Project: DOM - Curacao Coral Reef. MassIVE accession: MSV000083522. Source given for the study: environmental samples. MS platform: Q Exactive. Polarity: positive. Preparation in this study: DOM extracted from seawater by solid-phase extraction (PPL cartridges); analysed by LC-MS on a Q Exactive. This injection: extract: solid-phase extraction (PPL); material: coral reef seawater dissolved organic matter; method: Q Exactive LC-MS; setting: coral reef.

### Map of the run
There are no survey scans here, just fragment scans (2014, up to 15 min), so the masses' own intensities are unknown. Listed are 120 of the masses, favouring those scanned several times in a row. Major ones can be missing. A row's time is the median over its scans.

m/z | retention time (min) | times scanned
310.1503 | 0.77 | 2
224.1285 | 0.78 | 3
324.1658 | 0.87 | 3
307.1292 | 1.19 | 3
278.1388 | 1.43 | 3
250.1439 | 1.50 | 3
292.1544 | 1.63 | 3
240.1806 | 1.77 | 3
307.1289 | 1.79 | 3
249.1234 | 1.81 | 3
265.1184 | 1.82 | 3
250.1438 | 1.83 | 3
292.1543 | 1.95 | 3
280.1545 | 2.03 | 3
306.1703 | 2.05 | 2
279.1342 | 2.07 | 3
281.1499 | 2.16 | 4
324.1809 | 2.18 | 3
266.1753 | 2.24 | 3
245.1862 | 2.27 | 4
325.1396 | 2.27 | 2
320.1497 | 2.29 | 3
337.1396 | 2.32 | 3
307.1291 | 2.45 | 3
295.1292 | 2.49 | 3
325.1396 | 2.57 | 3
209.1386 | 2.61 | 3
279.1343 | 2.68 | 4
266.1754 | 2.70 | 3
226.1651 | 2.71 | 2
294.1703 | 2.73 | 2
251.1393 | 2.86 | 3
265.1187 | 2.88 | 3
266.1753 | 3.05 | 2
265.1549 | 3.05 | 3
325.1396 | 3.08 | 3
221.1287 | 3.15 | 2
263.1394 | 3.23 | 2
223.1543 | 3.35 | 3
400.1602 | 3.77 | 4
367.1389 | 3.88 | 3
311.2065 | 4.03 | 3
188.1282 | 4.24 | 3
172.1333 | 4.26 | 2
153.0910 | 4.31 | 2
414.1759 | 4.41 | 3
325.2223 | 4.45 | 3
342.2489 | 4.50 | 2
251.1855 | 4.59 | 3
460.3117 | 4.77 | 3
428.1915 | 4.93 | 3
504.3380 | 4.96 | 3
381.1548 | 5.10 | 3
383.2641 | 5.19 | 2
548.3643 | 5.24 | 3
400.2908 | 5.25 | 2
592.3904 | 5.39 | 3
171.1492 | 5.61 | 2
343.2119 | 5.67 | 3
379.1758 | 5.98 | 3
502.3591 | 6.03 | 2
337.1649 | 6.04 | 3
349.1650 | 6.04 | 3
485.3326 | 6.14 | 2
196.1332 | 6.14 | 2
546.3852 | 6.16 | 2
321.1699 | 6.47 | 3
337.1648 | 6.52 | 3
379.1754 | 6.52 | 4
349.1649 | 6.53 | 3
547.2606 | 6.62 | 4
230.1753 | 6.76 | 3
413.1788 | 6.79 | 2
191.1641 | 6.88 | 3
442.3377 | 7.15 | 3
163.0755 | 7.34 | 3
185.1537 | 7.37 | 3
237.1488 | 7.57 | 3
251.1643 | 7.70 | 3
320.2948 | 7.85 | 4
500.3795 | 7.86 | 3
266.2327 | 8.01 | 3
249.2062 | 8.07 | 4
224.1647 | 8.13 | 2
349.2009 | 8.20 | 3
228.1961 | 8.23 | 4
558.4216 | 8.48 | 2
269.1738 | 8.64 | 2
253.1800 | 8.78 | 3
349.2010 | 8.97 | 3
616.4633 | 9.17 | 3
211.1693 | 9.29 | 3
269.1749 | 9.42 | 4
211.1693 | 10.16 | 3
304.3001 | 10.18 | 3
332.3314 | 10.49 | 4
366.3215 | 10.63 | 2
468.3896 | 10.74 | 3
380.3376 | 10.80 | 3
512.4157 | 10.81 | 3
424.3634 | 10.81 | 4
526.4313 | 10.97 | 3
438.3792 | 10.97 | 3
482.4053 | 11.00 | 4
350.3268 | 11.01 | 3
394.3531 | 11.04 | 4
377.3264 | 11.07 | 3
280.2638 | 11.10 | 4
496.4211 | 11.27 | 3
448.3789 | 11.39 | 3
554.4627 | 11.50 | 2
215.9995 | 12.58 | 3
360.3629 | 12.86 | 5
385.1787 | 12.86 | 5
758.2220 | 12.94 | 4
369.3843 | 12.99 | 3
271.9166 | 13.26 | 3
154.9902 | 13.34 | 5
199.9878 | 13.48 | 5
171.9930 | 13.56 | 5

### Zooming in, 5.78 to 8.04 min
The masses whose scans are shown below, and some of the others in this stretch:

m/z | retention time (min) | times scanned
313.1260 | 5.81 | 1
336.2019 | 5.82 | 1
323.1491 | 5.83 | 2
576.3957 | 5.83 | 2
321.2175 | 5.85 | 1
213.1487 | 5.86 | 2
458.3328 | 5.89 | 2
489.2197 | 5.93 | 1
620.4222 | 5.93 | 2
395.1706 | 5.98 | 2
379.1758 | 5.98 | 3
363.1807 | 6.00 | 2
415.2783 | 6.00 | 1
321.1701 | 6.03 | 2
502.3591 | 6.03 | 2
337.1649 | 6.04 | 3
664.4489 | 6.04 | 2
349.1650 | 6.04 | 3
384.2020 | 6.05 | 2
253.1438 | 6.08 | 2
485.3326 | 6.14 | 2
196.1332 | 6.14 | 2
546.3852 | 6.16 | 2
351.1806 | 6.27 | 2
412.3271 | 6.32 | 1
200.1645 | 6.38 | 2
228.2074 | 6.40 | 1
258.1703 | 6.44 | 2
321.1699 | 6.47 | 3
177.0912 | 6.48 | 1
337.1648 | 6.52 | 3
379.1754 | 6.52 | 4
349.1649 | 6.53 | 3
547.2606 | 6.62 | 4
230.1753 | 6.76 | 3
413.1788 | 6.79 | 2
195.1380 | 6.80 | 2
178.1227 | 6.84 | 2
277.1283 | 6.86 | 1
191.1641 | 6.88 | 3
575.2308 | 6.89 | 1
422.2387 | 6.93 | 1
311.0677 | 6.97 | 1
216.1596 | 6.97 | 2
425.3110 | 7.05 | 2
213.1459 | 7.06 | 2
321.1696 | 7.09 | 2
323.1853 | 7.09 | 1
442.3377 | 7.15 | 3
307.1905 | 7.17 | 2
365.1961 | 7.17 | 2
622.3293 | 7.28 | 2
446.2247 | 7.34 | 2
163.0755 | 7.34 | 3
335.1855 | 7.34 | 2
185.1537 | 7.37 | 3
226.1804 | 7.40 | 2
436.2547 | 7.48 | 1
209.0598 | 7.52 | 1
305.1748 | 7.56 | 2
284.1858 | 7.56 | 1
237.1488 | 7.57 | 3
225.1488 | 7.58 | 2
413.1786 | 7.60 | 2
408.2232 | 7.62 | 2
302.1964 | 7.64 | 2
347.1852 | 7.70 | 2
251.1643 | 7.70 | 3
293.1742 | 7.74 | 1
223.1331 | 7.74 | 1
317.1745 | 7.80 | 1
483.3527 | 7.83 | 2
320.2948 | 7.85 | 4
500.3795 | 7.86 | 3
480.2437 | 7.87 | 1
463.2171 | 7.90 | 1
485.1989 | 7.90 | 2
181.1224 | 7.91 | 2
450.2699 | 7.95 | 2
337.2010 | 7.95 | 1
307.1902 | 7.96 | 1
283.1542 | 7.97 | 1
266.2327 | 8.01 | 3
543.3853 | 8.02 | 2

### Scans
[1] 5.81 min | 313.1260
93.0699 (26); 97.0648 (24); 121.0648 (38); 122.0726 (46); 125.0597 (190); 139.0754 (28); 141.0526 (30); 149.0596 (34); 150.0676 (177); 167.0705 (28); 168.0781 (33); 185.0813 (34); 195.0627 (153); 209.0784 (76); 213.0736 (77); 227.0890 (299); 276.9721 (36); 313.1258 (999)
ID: Likely formula C13H22O7 ([M+Na]+, ion C13H22NaO7+). This ion alone may not settle the call.
Annotated peaks:
- m/z 313.1258 C13H22NaO7+ precursor
- m/z 227.0890 C9H16NaO5+ (C4H6O2 lost)
- m/z 213.0736 C8H14NaO5+ (C5H8O2 lost)
- m/z 209.0784 C9H14NaO4+ (C4H8O3 lost)
- m/z 195.0627 C8H12NaO4+ (C5H10O3 lost)
- m/z 185.0813 C9H13O4+ (C4H9NaO3 lost)
- m/z 168.0781 C9H12O3+•
- m/z 167.0705 C9H11O3+
- m/z 150.0676 C9H10O2+•
- m/z 149.0596 C9H9O2+
- m/z 141.0526 C5H10NaO3+ (C8H12O4 lost)
- m/z 139.0754 C8H11O2+ (C5H11NaO5 lost)
- m/z 125.0597 C7H9O2+ (C6H13NaO5 lost)
- m/z 122.0726 C8H10O+•
- m/z 121.0648 C8H9O+
- m/z 97.0648 C6H9O+
- m/z 93.0699 C7H9+

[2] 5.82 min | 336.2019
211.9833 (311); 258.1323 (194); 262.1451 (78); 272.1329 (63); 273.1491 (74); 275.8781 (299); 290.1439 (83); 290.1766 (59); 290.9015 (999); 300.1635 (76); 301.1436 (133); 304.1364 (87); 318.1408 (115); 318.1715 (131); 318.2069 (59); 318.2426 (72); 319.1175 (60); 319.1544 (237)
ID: No formula scored well. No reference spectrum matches.

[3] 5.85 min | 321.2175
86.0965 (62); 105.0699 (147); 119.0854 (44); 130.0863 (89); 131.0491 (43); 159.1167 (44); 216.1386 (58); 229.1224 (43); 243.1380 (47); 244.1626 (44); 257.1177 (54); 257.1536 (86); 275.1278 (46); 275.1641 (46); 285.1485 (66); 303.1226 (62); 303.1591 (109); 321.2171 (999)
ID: Likely calcium adduct ion: CaC12H33N4O3+.

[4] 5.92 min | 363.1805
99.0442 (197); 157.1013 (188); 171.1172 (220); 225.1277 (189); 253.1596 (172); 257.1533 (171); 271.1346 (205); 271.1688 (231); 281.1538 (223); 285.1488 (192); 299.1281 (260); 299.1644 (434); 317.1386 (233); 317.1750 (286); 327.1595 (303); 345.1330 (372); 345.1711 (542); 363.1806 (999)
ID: Likely formula C20H26O6 ([M+H]+, ion C20H27O6+).
Annotated peaks:
- m/z 363.1806 C20H27O6+ precursor
- m/z 327.1595 C20H23O4+ (2 H2O lost)
- m/z 317.1750 C19H25O4+ (CH2O2 lost)
- m/z 317.1386 C18H21O5+ (C2H6O lost)
- m/z 299.1644 C19H23O3+ (CH2O2 + H2O lost)
- m/z 299.1281 C18H19O4+
- m/z 285.1488 C18H21O3+ (C2H6O3 lost)
- m/z 281.1538 C19H21O2+
- m/z 271.1688 C18H23O2+ (C2H4O4 lost)
- m/z 257.1533 C17H21O2+ (C3H6O4 lost)
- m/z 253.1596 C18H21O+ (C2H6O5 lost)
- m/z 225.1277 C16H17O+ (C4H10O5 lost)
- m/z 171.1172 C13H15+ (C7H12O6 lost)
- m/z 157.1013 C12H13+
- m/z 99.0442 C5H7O2+

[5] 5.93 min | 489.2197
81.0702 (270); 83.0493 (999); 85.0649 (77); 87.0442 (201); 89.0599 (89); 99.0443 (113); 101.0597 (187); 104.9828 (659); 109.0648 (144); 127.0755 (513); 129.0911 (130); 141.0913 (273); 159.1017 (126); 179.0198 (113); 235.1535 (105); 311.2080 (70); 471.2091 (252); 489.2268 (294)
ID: Neutral losses: H2O to 471.2091. Fragments with one fitting formula: 159.1017 C8H15O3+, 141.0913 C8H13O2+, 129.0911 C7H13O2+, 127.0755 C7H11O2+, 109.0648 C7H9O+, 101.0597 C5H9O2+, 99.0443 C5H7O2+, 89.0599 C4H9O2+, 87.0442 C4H7O2+, 85.0649 C5H9O+, 83.0493 C5H7O+, 81.0702 C6H9+. Formula candidates: C21H37N4O5S2+, score 0.22. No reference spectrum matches.

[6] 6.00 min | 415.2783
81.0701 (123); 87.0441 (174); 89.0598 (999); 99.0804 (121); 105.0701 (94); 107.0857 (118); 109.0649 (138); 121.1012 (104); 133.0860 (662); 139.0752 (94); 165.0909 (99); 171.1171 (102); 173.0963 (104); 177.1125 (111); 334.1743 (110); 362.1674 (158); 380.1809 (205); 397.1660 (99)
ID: Fragments with one fitting formula: 171.1171 C13H15+, 133.0860 C6H13O3+, 121.1012 C9H13+, 109.0649 C7H9O+, 107.0857 C8H11+, 105.0701 C8H9+, 99.0804 C6H11O+, 89.0598 C4H9O2+, 87.0441 C4H7O2+, 81.0701 C6H9+. Often a marker: 133.0860 (polyethylene glycol unit), 89.0598 (polyethylene glycol unit); isomers are possible. No formula scored well. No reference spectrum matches.

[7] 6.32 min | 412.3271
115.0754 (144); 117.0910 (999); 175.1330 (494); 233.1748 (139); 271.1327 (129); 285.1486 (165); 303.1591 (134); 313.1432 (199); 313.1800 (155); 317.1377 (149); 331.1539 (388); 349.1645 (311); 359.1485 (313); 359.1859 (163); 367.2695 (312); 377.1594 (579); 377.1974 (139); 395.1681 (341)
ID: Likely formula C20H42O7 ([M+NH4]+, ion C20H46NO7+). Some main peaks are unassigned, so the spectrum may be mixed.

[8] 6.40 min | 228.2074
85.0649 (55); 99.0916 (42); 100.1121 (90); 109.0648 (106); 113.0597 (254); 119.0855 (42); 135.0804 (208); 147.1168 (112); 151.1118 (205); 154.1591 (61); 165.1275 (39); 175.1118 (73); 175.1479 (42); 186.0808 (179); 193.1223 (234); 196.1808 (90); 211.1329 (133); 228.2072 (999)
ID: Neutral losses: CH4O to 196.1808. Fragments with one fitting formula: 154.1591 C10H20N+, 100.1121 C6H14N+, 99.0916 C5H11N2+, 85.0649 C5H9O+. No formula scored well. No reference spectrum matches.

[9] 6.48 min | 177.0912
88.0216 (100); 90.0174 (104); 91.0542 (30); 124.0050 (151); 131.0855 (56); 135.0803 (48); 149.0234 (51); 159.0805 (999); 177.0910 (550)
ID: Likely formula C11H12O2 ([M+H]+, ion C11H13O2+).
Annotated peaks:
- m/z 177.0910 C11H13O2+ precursor
- m/z 159.0805 C11H11O+ (H2O lost)
- m/z 135.0803 C9H11O+ (C2H2O lost)
- m/z 131.0855 C10H11+ (CH2O2 lost)

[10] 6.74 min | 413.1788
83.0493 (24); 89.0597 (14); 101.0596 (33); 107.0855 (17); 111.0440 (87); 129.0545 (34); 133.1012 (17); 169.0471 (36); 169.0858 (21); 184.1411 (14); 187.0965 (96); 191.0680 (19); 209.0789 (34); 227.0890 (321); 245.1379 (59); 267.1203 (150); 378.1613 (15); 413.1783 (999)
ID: Likely formula C18H30O9 ([M+Na]+, ion C18H30NaO9+).
Annotated peaks:
- m/z 413.1783 C18H30NaO9+ precursor
- m/z 267.1203 C12H20NaO5+ (C6H10O4 lost)
- m/z 245.1379 C12H21O5+ (C6H9NaO4 lost)
- m/z 227.0890 C9H16NaO5+ (C9H14O4 lost)
- m/z 209.0789 C9H14NaO4+
- m/z 191.0680 C9H12NaO3+
- m/z 187.0965 C9H15O4+
- m/z 169.0858 C9H13O3+
- m/z 169.0471 C6H10NaO4+
- m/z 133.1012 C10H13+
- m/z 129.0545 C6H9O3+
- m/z 111.0440 C6H7O2+
- m/z 107.0855 C8H11+
- m/z 101.0596 C5H9O2+
- m/z 89.0597 C4H9O2+
- m/z 83.0493 C5H7O+

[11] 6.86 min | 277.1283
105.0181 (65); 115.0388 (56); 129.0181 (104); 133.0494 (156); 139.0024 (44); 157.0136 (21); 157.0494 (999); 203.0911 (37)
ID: C12H20O7, seen as [M+H]+. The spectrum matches Triethyl citrate, CCOC(=O)CC(O)(CC(=O)OCC)C(=O)OCC (MSI level 2). Belongs to Organic acids and derivatives / Carboxylic acids and derivatives.
Annotated peaks:
- m/z 203.0911 C9H15O5+ (C3H6O2 lost)
- m/z 157.0494 C7H9O4+ (C5H12O3 lost)
- m/z 133.0494 C5H9O4+ (C7H12O3 lost)
- m/z 129.0181 C5H5O4+ (C7H16O3 lost)
- m/z 115.0388 C5H7O3+ (C7H14O4 lost)
- m/z 105.0181 C3H5O4+ (C9H16O3 lost)

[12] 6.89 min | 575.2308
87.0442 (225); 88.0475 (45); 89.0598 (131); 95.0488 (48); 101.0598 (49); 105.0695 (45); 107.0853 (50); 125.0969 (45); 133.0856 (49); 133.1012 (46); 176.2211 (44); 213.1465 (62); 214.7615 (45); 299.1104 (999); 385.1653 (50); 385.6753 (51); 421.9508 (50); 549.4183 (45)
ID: Elutes with scan 11, and together they fit one molecule, C12H20O7, as [M+H]+ there and [2M+Na]+ here. [2M+Na]+ of C12H20O7, probably Triethyl citrate, CCOC(=O)CC(O)(CC(=O)OCC)C(=O)OCC. Class: Carboxylic acids and derivatives. This ion alone may not settle the call.
Annotated peaks:
- m/z 385.1653 C22H25O6+
- m/z 299.1104 C12H20NaO7+
- m/z 213.1465 C10H22NaO3+
- m/z 133.1012 C10H13+
- m/z 133.0856 C6H13O3+
- m/z 125.0969 C8H13O+
- m/z 107.0853 C8H11+
- m/z 105.0695 C8H9+
- m/z 101.0598 C5H9O2+
- m/z 95.0488 C6H7O+
- m/z 89.0598 C4H9O2+
- m/z 87.0442 C4H7O2+

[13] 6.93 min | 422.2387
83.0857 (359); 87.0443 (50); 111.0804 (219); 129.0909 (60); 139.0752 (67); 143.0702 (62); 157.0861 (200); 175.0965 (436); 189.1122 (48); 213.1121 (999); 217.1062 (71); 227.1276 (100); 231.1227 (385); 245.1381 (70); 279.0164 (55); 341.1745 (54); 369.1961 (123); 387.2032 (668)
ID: Tentative composition C19H36NO9+.
Annotated peaks:
- m/z 245.1381 C12H21O5+ (C7H15NO4 lost)
- m/z 231.1227 C11H19O5+ (C8H17NO4 lost)
- m/z 227.1276 C12H19O4+ (C7H17NO5 lost)
- m/z 217.1062 C10H17O5+
- m/z 213.1121 C11H17O4+
- m/z 189.1122 C9H17O4+
- m/z 175.0965 C8H15O4+
- m/z 157.0861 C8H13O3+
- m/z 143.0702 C7H11O3+
- m/z 139.0752 C8H11O2+
- m/z 129.0909 C7H13O2+
- m/z 111.0804 C7H11O+
- m/z 87.0443 C4H7O2+
- m/z 83.0857 C6H11+

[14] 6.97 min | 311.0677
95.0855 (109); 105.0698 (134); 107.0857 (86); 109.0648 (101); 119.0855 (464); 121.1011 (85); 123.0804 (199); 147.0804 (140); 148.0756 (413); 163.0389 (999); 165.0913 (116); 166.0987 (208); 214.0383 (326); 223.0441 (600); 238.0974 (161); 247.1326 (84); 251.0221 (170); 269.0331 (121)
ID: Fragments with one fitting formula: 165.0913 C10H13O2+, 123.0804 C8H11O+, 121.1011 C9H13+, 119.0855 C9H11+, 109.0648 C7H9O+, 107.0857 C8H11+, 105.0698 C8H9+, 95.0855 C7H11+. No formula scored well. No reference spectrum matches.

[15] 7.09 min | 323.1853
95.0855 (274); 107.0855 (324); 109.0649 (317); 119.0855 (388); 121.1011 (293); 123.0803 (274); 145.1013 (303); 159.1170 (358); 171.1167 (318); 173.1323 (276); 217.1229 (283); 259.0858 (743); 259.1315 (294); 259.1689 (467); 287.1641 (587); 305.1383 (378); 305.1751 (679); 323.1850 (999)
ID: Ion formula C18H27O5+; adduct and structure open.
Annotated peaks:
- m/z 323.1850 C18H27O5+ precursor
- m/z 305.1751 C18H25O4+ (H2O lost)
- m/z 287.1641 C18H23O3+ (2 H2O lost)
- m/z 259.1689 C17H23O2+ (CH2O2 + H2O lost)
- m/z 217.1229 C14H17O2+ (C4H10O3 lost)
- m/z 173.1323 C13H17+ (C5H10O5 lost)
- m/z 171.1167 C13H15+ (C5H12O5 lost)
- m/z 159.1170 C12H15+ (C6H12O5 lost)
- m/z 145.1013 C11H13+ (C7H14O5 lost)
- m/z 123.0803 C8H11O+
- m/z 121.1011 C9H13+
- m/z 119.0855 C9H11+
- m/z 109.0649 C7H9O+
- m/z 107.0855 C8H11+
- m/z 95.0855 C7H11+

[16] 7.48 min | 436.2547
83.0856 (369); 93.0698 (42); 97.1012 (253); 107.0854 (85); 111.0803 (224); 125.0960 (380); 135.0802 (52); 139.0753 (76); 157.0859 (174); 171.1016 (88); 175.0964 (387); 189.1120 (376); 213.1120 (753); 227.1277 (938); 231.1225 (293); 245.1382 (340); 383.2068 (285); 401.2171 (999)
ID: Tentative composition C20H38NO9+.
Annotated peaks:
- m/z 401.2171 C20H33O8+ (H2O + NH3 lost)
- m/z 383.2068 C20H31O7+ (2 H2O + NH3 lost)
- m/z 245.1382 C12H21O5+ (C8H17NO4 lost)
- m/z 231.1225 C11H19O5+
- m/z 227.1277 C12H19O4+
- m/z 213.1120 C11H17O4+
- m/z 189.1120 C9H17O4+
- m/z 175.0964 C8H15O4+
- m/z 171.1016 C9H15O3+
- m/z 157.0859 C8H13O3+
- m/z 139.0753 C8H11O2+
- m/z 135.0802 C9H11O+
- m/z 125.0960 C8H13O+
- m/z 111.0803 C7H11O+
- m/z 107.0854 C8H11+
- m/z 97.1012 C7H13+
- m/z 93.0698 C7H9+
- m/z 83.0856 C6H11+

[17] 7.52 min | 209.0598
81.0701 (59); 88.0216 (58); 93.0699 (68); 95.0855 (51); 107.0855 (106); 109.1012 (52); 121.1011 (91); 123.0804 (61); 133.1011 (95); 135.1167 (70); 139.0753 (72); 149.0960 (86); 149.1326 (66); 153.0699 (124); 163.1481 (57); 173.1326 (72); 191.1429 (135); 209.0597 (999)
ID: Tentative composition C14H9O2+.

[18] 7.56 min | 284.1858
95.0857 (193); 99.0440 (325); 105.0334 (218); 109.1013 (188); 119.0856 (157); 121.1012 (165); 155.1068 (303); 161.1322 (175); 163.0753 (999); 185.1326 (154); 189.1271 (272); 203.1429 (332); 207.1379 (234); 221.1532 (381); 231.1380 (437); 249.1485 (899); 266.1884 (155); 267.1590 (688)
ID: Likely formula C15H22O4 ([M+NH4]+, ion C15H26NO4+).
Annotated peaks:
- m/z 267.1590 C15H23O4+ (NH3 lost)
- m/z 249.1485 C15H21O3+ (H2O + NH3 lost)
- m/z 231.1380 C15H19O2+ (2 H2O + NH3 lost)
- m/z 221.1532 C14H21O2+ (CH5NO2 lost)
- m/z 207.1379 C13H19O2+ (C2H7NO2 lost)
- m/z 203.1429 C14H19O+
- m/z 189.1271 C13H17O+
- m/z 185.1326 C14H17+
- m/z 161.1322 C12H17+ (C3H9NO4 lost)
- m/z 155.1068 C9H15O2+ (C6H11NO2 lost)
- m/z 121.1012 C9H13+ (C6H13NO4 lost)
- m/z 119.0856 C9H11+ (C6H15NO4 lost)
- m/z 109.1013 C8H13+ (C7H13NO4 lost)
- m/z 105.0334 C7H5O+
- m/z 99.0440 C5H7O2+ (C10H19NO2 lost)
- m/z 95.0857 C7H11+ (C8H15NO4 lost)

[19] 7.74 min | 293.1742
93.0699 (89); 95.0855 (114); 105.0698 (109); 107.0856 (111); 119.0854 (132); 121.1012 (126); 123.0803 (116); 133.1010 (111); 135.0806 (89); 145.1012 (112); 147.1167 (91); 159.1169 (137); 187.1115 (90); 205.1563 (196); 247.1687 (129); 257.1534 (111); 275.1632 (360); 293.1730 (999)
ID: Tentative composition C17H25O4+.
Annotated peaks:
- m/z 293.1730 C17H25O4+ precursor
- m/z 275.1632 C17H23O3+ (H2O lost)
- m/z 257.1534 C17H21O2+ (2 H2O lost)
- m/z 247.1687 C16H23O2+ (CH2O2 lost)
- m/z 187.1115 C13H15O+ (C4H10O3 lost)
- m/z 159.1169 C12H15+ (C5H10O4 lost)
- m/z 147.1167 C11H15+ (C6H10O4 lost)
- m/z 145.1012 C11H13+ (C6H12O4 lost)
- m/z 135.0806 C9H11O+ (C8H14O3 lost)
- m/z 133.1010 C10H13+ (C7H12O4 lost)
- m/z 123.0803 C8H11O+ (C9H14O3 lost)
- m/z 121.1012 C9H13+ (C8H12O4 lost)
- m/z 119.0854 C9H11+ (C8H14O4 lost)
- m/z 107.0856 C8H11+ (C9H14O4 lost)
- m/z 105.0698 C8H9+ (C9H16O4 lost)
- m/z 95.0855 C7H11+ (C10H14O4 lost)
- m/z 93.0699 C7H9+

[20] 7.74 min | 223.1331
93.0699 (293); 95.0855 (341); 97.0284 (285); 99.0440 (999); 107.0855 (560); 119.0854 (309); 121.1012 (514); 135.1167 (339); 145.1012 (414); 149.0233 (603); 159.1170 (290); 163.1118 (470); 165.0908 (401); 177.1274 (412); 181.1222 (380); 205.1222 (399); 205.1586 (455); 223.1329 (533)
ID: Likely formula C13H18O3 ([M+H]+, ion C13H19O3+).
Annotated peaks:
- m/z 223.1329 C13H19O3+ precursor
- m/z 205.1222 C13H17O2+ (H2O lost)
- m/z 181.1222 C11H17O2+ (C2H2O lost)
- m/z 177.1274 C12H17O+ (CH2O2 lost)
- m/z 165.0908 C10H13O2+ (C3H6O lost)
- m/z 163.1118 C11H15O+ (C2H4O2 lost)
- m/z 159.1170 C12H15+ (CH2O2 + H2O lost)
- m/z 145.1012 C11H13+ (C2H6O3 lost)
- m/z 135.1167 C10H15+ (C3H4O3 lost)
- m/z 121.1012 C9H13+ (C4H6O3 lost)
- m/z 119.0854 C9H11+ (C4H8O3 lost)
- m/z 107.0855 C8H11+ (C5H8O3 lost)
- m/z 99.0440 C5H7O2+ (C8H12O lost)
- m/z 97.0284 C5H5O2+ (C8H14O lost)
- m/z 95.0855 C7H11+ (C6H8O3 lost)
- m/z 93.0699 C7H9+ (C6H10O3 lost)

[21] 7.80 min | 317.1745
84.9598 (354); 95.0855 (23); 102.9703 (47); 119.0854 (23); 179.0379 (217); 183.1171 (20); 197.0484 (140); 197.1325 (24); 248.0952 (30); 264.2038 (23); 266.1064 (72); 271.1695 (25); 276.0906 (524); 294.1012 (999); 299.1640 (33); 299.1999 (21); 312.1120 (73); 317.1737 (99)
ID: Ion formula C19H25O4+; adduct and structure open. A better scan would help confirm this. Some main peaks are unassigned, so the spectrum may be mixed.

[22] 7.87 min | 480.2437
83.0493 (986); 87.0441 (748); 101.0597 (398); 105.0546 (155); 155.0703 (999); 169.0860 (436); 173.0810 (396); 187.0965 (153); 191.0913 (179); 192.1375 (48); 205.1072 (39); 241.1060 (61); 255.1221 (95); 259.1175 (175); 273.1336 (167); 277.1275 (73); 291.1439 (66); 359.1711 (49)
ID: Likely formula C21H34O11 ([M+NH4]+, ion C21H38NO11+). Class: Carboxylic acids and derivatives.
Annotated peaks:
- m/z 359.1711 C17H27O8+ (C4H11NO3 lost)
- m/z 291.1439 C13H23O7+ (C8H15NO4 lost)
- m/z 277.1275 C12H21O7+
- m/z 273.1336 C13H21O6+
- m/z 259.1175 C12H19O6+
- m/z 255.1221 C13H19O5+
- m/z 241.1060 C12H17O5+
- m/z 192.1375 C12H18NO+
- m/z 191.0913 C8H15O5+
- m/z 187.0965 C9H15O4+
- m/z 173.0810 C8H13O4+
- m/z 169.0860 C9H13O3+
- m/z 155.0703 C8H11O3+
- m/z 105.0546 C4H9O3+
- m/z 101.0597 C5H9O2+
- m/z 87.0441 C4H7O2+
- m/z 83.0493 C5H7O+

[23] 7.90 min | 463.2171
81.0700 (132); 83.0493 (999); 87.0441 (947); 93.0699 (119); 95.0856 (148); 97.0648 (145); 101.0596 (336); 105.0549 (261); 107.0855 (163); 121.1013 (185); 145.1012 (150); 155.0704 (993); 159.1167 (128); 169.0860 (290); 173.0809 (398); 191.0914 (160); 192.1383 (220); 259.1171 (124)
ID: Elutes with scan 22, and together they fit one molecule, C21H34O11, as [M+NH4]+ there and [M+H]+ here. The ion is then C21H35O11+.
Annotated peaks:
- m/z 259.1171 C12H19O6+
- m/z 191.0914 C8H15O5+
- m/z 173.0809 C8H13O4+
- m/z 169.0860 C9H13O3+
- m/z 159.1167 C12H15+
- m/z 155.0704 C8H11O3+
- m/z 145.1012 C11H13+
- m/z 121.1013 C9H13+
- m/z 107.0855 C8H11+
- m/z 105.0549 C4H9O3+
- m/z 101.0596 C5H9O2+
- m/z 97.0648 C6H9O+
- m/z 95.0856 C7H11+
- m/z 93.0699 C7H9+
- m/z 87.0441 C4H7O2+
- m/z 83.0493 C5H7O+
- m/z 81.0700 C6H9+

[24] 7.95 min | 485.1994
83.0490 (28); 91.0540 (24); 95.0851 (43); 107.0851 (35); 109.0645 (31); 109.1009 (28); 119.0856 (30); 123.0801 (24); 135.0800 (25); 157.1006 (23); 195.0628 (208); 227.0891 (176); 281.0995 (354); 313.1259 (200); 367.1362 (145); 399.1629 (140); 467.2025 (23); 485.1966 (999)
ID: Comes out with scan 22, and the two masses fit one molecule, C21H34O11, as [M+NH4]+ there and [M+Na]+ here. The ion is then C21H34NaO11+.
Annotated peaks:
- m/z 485.1966 C21H34NaO11+ precursor
- m/z 399.1629 C17H28NaO9+ (C4H6O2 lost)
- m/z 367.1362 C16H24NaO8+ (C5H10O3 lost)
- m/z 313.1259 C13H22NaO7+ (C8H12O4 lost)
- m/z 281.0995 C12H18NaO6+
- m/z 227.0891 C9H16NaO5+
- m/z 195.0628 C8H12NaO4+
- m/z 157.1006 C12H13+
- m/z 135.0800 C9H11O+
- m/z 123.0801 C8H11O+
- m/z 119.0856 C9H11+
- m/z 109.1009 C8H13+
- m/z 109.0645 C7H9O+
- m/z 107.0851 C8H11+
- m/z 95.0851 C7H11+
- m/z 91.0540 C7H7+
- m/z 83.0490 C5H7O+

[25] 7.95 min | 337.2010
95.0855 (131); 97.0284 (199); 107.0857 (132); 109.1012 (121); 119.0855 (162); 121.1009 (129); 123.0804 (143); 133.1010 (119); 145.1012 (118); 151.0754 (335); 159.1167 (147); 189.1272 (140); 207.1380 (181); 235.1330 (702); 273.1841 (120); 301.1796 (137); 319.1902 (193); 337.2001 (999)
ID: Ion formula C19H29O5+; adduct and structure open.
Annotated peaks:
- m/z 337.2001 C19H29O5+ precursor
- m/z 319.1902 C19H27O4+ (H2O lost)
- m/z 301.1796 C19H25O3+ (2 H2O lost)
- m/z 273.1841 C18H25O2+ (CH2O2 + H2O lost)
- m/z 235.1330 C14H19O3+ (C5H10O2 lost)
- m/z 207.1380 C13H19O2+ (C6H10O3 lost)
- m/z 189.1272 C13H17O+ (C6H12O4 lost)
- m/z 159.1167 C12H15+ (C7H14O5 lost)
- m/z 151.0754 C9H11O2+ (C10H18O3 lost)
- m/z 145.1012 C11H13+ (C8H16O5 lost)
- m/z 133.1010 C10H13+
- m/z 123.0804 C8H11O+
- m/z 121.1009 C9H13+
- m/z 119.0855 C9H11+
- m/z 109.1012 C8H13+
- m/z 107.0857 C8H11+
- m/z 97.0284 C5H5O2+
- m/z 95.0855 C7H11+

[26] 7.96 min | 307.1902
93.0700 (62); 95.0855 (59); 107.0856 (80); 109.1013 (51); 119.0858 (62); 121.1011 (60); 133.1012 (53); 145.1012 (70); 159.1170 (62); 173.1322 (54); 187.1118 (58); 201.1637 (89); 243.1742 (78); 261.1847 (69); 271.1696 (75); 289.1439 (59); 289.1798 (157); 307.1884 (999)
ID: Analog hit: parthenolide | C=C1C(=O)OC2C1CCC(C)=CCCC1(C)OC21 | [M+H]+ | delta +58.0419 | +C3H6O. Likely C18H26O4, observed as [M+H]+. The scaffold is a hypothesis.
Annotated peaks:
- m/z 307.1884 C18H27O4+ precursor
- m/z 289.1798 C18H25O3+ (H2O lost)
- m/z 271.1696 C18H23O2+ (2 H2O lost)
- m/z 261.1847 C17H25O2+ (CH2O2 lost)
- m/z 243.1742 C17H23O+ (CH2O2 + H2O lost)
- m/z 187.1118 C13H15O+ (C5H12O3 lost)
- m/z 159.1170 C12H15+ (C6H12O4 lost)
- m/z 145.1012 C11H13+ (C7H14O4 lost)
- m/z 133.1012 C10H13+ (C8H14O4 lost)
- m/z 121.1011 C9H13+ (C9H14O4 lost)
- m/z 119.0858 C9H11+ (C9H16O4 lost)
- m/z 109.1013 C8H13+ (C10H14O4 lost)
- m/z 107.0856 C8H11+
- m/z 95.0855 C7H11+
- m/z 93.0700 C7H9+

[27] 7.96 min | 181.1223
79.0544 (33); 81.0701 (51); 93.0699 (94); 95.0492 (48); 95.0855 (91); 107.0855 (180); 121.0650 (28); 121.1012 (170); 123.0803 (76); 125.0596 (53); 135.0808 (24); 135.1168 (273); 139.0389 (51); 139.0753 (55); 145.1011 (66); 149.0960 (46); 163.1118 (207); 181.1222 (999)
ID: Ion formula C11H17O2+; adduct and structure open. Class: Benzofurans.
Annotated peaks:
- m/z 181.1222 C11H17O2+ precursor
- m/z 163.1118 C11H15O+ (H2O lost)
- m/z 149.0960 C10H13O+ (CH4O lost)
- m/z 145.1011 C11H13+ (2 H2O lost)
- m/z 139.0753 C8H11O2+ (C3H6 lost)
- m/z 135.1168 C10H15+ (CH2O2 lost)
- m/z 135.0808 C9H11O+ (C2H6O lost)
- m/z 125.0596 C7H9O2+ (C4H8 lost)
- m/z 123.0803 C8H11O+ (C3H6O lost)
- m/z 121.1012 C9H13+ (C2H4O2 lost)
- m/z 121.0650 C8H9O+ (C3H8O lost)
- m/z 107.0855 C8H11+ (C3H6O2 lost)
- m/z 95.0855 C7H11+ (C4H6O2 lost)
- m/z 95.0492 C6H7O+ (C5H10O lost)
- m/z 93.0699 C7H9+ (C4H8O2 lost)
- m/z 81.0701 C6H9+ (C5H8O2 lost)
- m/z 79.0544 C6H7+ (C5H10O2 lost)

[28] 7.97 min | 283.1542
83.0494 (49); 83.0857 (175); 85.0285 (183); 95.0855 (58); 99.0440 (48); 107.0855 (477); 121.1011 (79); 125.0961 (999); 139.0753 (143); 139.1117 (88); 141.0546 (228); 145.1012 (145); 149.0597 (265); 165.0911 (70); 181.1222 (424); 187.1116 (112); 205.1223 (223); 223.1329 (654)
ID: Ion formula C15H23O5+; adduct and structure open.
Annotated peaks:
- m/z 223.1329 C13H19O3+ (C2H4O2 lost)
- m/z 205.1223 C13H17O2+ (C2H6O3 lost)
- m/z 187.1116 C13H15O+
- m/z 181.1222 C11H17O2+ (C4H6O3 lost)
- m/z 165.0911 C10H13O2+ (C5H10O3 lost)
- m/z 149.0597 C9H9O2+ (C6H14O3 lost)
- m/z 145.1012 C11H13+ (C4H10O5 lost)
- m/z 141.0546 C7H9O3+ (C8H14O2 lost)
- m/z 139.1117 C9H15O+ (C6H8O4 lost)
- m/z 139.0753 C8H11O2+ (C7H12O3 lost)
- m/z 125.0961 C8H13O+ (C7H10O4 lost)
- m/z 121.1011 C9H13+ (C6H10O5 lost)
- m/z 107.0855 C8H11+ (C7H12O5 lost)
- m/z 99.0440 C5H7O2+ (C10H16O3 lost)
- m/z 95.0855 C7H11+ (C8H12O5 lost)
- m/z 85.0285 C4H5O2+ (C11H18O3 lost)
- m/z 83.0857 C6H11+
- m/z 83.0494 C5H7O+

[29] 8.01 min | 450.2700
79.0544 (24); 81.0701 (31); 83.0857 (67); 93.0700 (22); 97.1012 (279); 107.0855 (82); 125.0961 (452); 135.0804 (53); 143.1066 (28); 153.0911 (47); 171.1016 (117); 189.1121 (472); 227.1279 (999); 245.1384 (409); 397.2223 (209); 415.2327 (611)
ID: Tentative composition C21H40NO9+.
Annotated peaks:
- m/z 415.2327 C21H35O8+ (H2O + NH3 lost)
- m/z 397.2223 C21H33O7+ (2 H2O + NH3 lost)
- m/z 245.1384 C12H21O5+
- m/z 227.1279 C12H19O4+
- m/z 189.1121 C9H17O4+
- m/z 171.1016 C9H15O3+
- m/z 153.0911 C9H13O2+
- m/z 135.0804 C9H11O+
- m/z 125.0961 C8H13O+
- m/z 107.0855 C8H11+
- m/z 97.1012 C7H13+
- m/z 83.0857 C6H11+

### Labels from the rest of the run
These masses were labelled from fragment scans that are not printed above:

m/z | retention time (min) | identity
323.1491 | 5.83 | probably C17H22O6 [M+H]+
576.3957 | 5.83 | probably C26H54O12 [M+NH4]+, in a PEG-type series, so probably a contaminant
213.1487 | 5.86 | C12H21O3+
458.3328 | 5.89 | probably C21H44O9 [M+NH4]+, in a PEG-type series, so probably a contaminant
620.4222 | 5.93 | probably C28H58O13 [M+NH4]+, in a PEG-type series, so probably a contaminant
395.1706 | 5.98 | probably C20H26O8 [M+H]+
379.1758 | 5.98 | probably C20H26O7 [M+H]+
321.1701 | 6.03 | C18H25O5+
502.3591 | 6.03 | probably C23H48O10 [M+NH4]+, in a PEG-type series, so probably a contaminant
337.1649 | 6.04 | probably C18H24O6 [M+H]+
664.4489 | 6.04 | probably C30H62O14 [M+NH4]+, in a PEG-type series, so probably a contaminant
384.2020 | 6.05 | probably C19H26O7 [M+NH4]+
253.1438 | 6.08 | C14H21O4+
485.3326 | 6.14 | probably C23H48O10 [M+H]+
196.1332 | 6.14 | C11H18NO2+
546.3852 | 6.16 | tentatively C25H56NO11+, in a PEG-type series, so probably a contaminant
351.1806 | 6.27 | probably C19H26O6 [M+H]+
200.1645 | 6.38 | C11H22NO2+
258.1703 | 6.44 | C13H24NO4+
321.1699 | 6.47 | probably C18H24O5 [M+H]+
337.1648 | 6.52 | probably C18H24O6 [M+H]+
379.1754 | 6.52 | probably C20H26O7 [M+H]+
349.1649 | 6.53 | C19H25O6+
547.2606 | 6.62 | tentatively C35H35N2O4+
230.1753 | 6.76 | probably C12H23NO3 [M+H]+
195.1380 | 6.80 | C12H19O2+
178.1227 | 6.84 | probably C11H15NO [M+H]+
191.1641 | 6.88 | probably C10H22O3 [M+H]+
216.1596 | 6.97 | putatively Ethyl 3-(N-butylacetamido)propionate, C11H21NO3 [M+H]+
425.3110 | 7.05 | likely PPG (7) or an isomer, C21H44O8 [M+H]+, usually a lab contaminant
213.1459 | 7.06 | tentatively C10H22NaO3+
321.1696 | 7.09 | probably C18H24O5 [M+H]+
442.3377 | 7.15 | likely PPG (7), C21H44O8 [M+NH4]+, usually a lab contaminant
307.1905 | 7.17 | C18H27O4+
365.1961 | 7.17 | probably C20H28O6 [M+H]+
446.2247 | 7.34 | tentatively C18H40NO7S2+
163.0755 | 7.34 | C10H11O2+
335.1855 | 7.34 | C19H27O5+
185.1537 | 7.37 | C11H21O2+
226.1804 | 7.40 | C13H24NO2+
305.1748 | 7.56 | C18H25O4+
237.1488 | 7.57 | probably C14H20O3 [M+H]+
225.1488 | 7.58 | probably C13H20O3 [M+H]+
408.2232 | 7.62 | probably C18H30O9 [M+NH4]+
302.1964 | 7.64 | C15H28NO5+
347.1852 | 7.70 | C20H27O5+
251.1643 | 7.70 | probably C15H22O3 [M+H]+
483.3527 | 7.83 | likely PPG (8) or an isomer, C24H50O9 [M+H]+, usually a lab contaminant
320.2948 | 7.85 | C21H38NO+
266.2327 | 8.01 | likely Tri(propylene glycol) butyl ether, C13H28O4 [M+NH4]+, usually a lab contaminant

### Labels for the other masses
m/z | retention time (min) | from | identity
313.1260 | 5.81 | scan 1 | probably C13H22O7 [M+Na]+
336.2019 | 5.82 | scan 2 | unknown
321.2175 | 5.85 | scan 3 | probably a calcium adduct ion
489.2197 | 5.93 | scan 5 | unknown
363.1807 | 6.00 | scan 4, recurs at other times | probably C20H26O6 [M+H]+ (perhaps background, or a peak's tail)
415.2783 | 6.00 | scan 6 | unknown
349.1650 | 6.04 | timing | probably [M+H-H2O]+ of the molecule that gives 384.2020 (C19H26O7)
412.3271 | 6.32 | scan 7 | probably C20H42O7 [M+NH4]+ (the spectrum may be mixed)
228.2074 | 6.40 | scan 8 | unknown
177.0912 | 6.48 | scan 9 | probably C11H12O2 [M+H]+
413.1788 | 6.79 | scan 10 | probably C18H30O9 [M+Na]+
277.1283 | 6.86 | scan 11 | putatively Triethyl citrate, C12H20O7 [M+H]+, usually a lab contaminant
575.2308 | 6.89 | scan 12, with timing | probably [2M+Na]+ of the molecule that gives 277.1283 (putatively Triethyl citrate), usually a lab contaminant
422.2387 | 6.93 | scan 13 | tentatively C19H36NO9+
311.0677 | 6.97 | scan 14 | unknown
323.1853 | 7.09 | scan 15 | C18H27O5+
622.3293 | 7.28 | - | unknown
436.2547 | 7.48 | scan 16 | tentatively C20H38NO9+
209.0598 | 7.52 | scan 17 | tentatively C14H9O2+
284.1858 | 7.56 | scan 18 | probably C15H22O4 [M+NH4]+
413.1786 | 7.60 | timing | probably [M+Na]+ of the molecule that gives 408.2232 (C18H30O9)
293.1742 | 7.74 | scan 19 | tentatively C17H25O4+
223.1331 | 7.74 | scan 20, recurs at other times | probably C13H18O3 [M+H]+ (perhaps background, or a peak's tail)
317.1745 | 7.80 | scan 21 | probably C19H25O4+ (the spectrum may be mixed)
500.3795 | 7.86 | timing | probably [M+NH4]+ of the molecule that gives 483.3527 (likely PPG (8) or an isomer), usually a lab contaminant
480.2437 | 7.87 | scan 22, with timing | probably [M+NH4]+ of the molecule that gives 463.2171 (C21H34O11)
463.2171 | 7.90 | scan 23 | probably C21H34O11 [M+H]+
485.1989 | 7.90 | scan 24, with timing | probably [M+Na]+ of the molecule that gives 463.2171 (C21H34O11)
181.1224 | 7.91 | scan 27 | C11H17O2+
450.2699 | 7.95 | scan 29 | tentatively C21H40NO9+
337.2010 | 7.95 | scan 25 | C19H29O5+
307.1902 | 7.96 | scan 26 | probably C18H26O4 [M+H]+
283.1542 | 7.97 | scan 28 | C15H23O5+
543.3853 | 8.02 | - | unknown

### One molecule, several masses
- At 6.05 min, 2 masses probably come from one molecule, C19H26O7: 384.2020 [M+NH4]+ and 349.1650 [M+H-H2O]+.
- At 6.86 min, 2 masses probably come from one molecule, putatively Triethyl citrate (C12H20O7), usually a lab contaminant: 277.1283 [M+H]+ and 575.2308 [2M+Na]+.
- At 7.62 min, 2 masses probably come from one molecule, C18H30O9: 408.2232 [M+NH4]+ and 413.1786 [M+Na]+.
- At 7.83 min, 2 masses probably come from one molecule, likely PPG (8) or an isomer (C24H50O9), usually a lab contaminant: 483.3527 [M+H]+ and 500.3795 [M+NH4]+.
- At 7.90 min, 3 masses probably come from one molecule, C21H34O11: 463.2171 [M+H]+, 485.1989 [M+Na]+ and 480.2437 [M+NH4]+.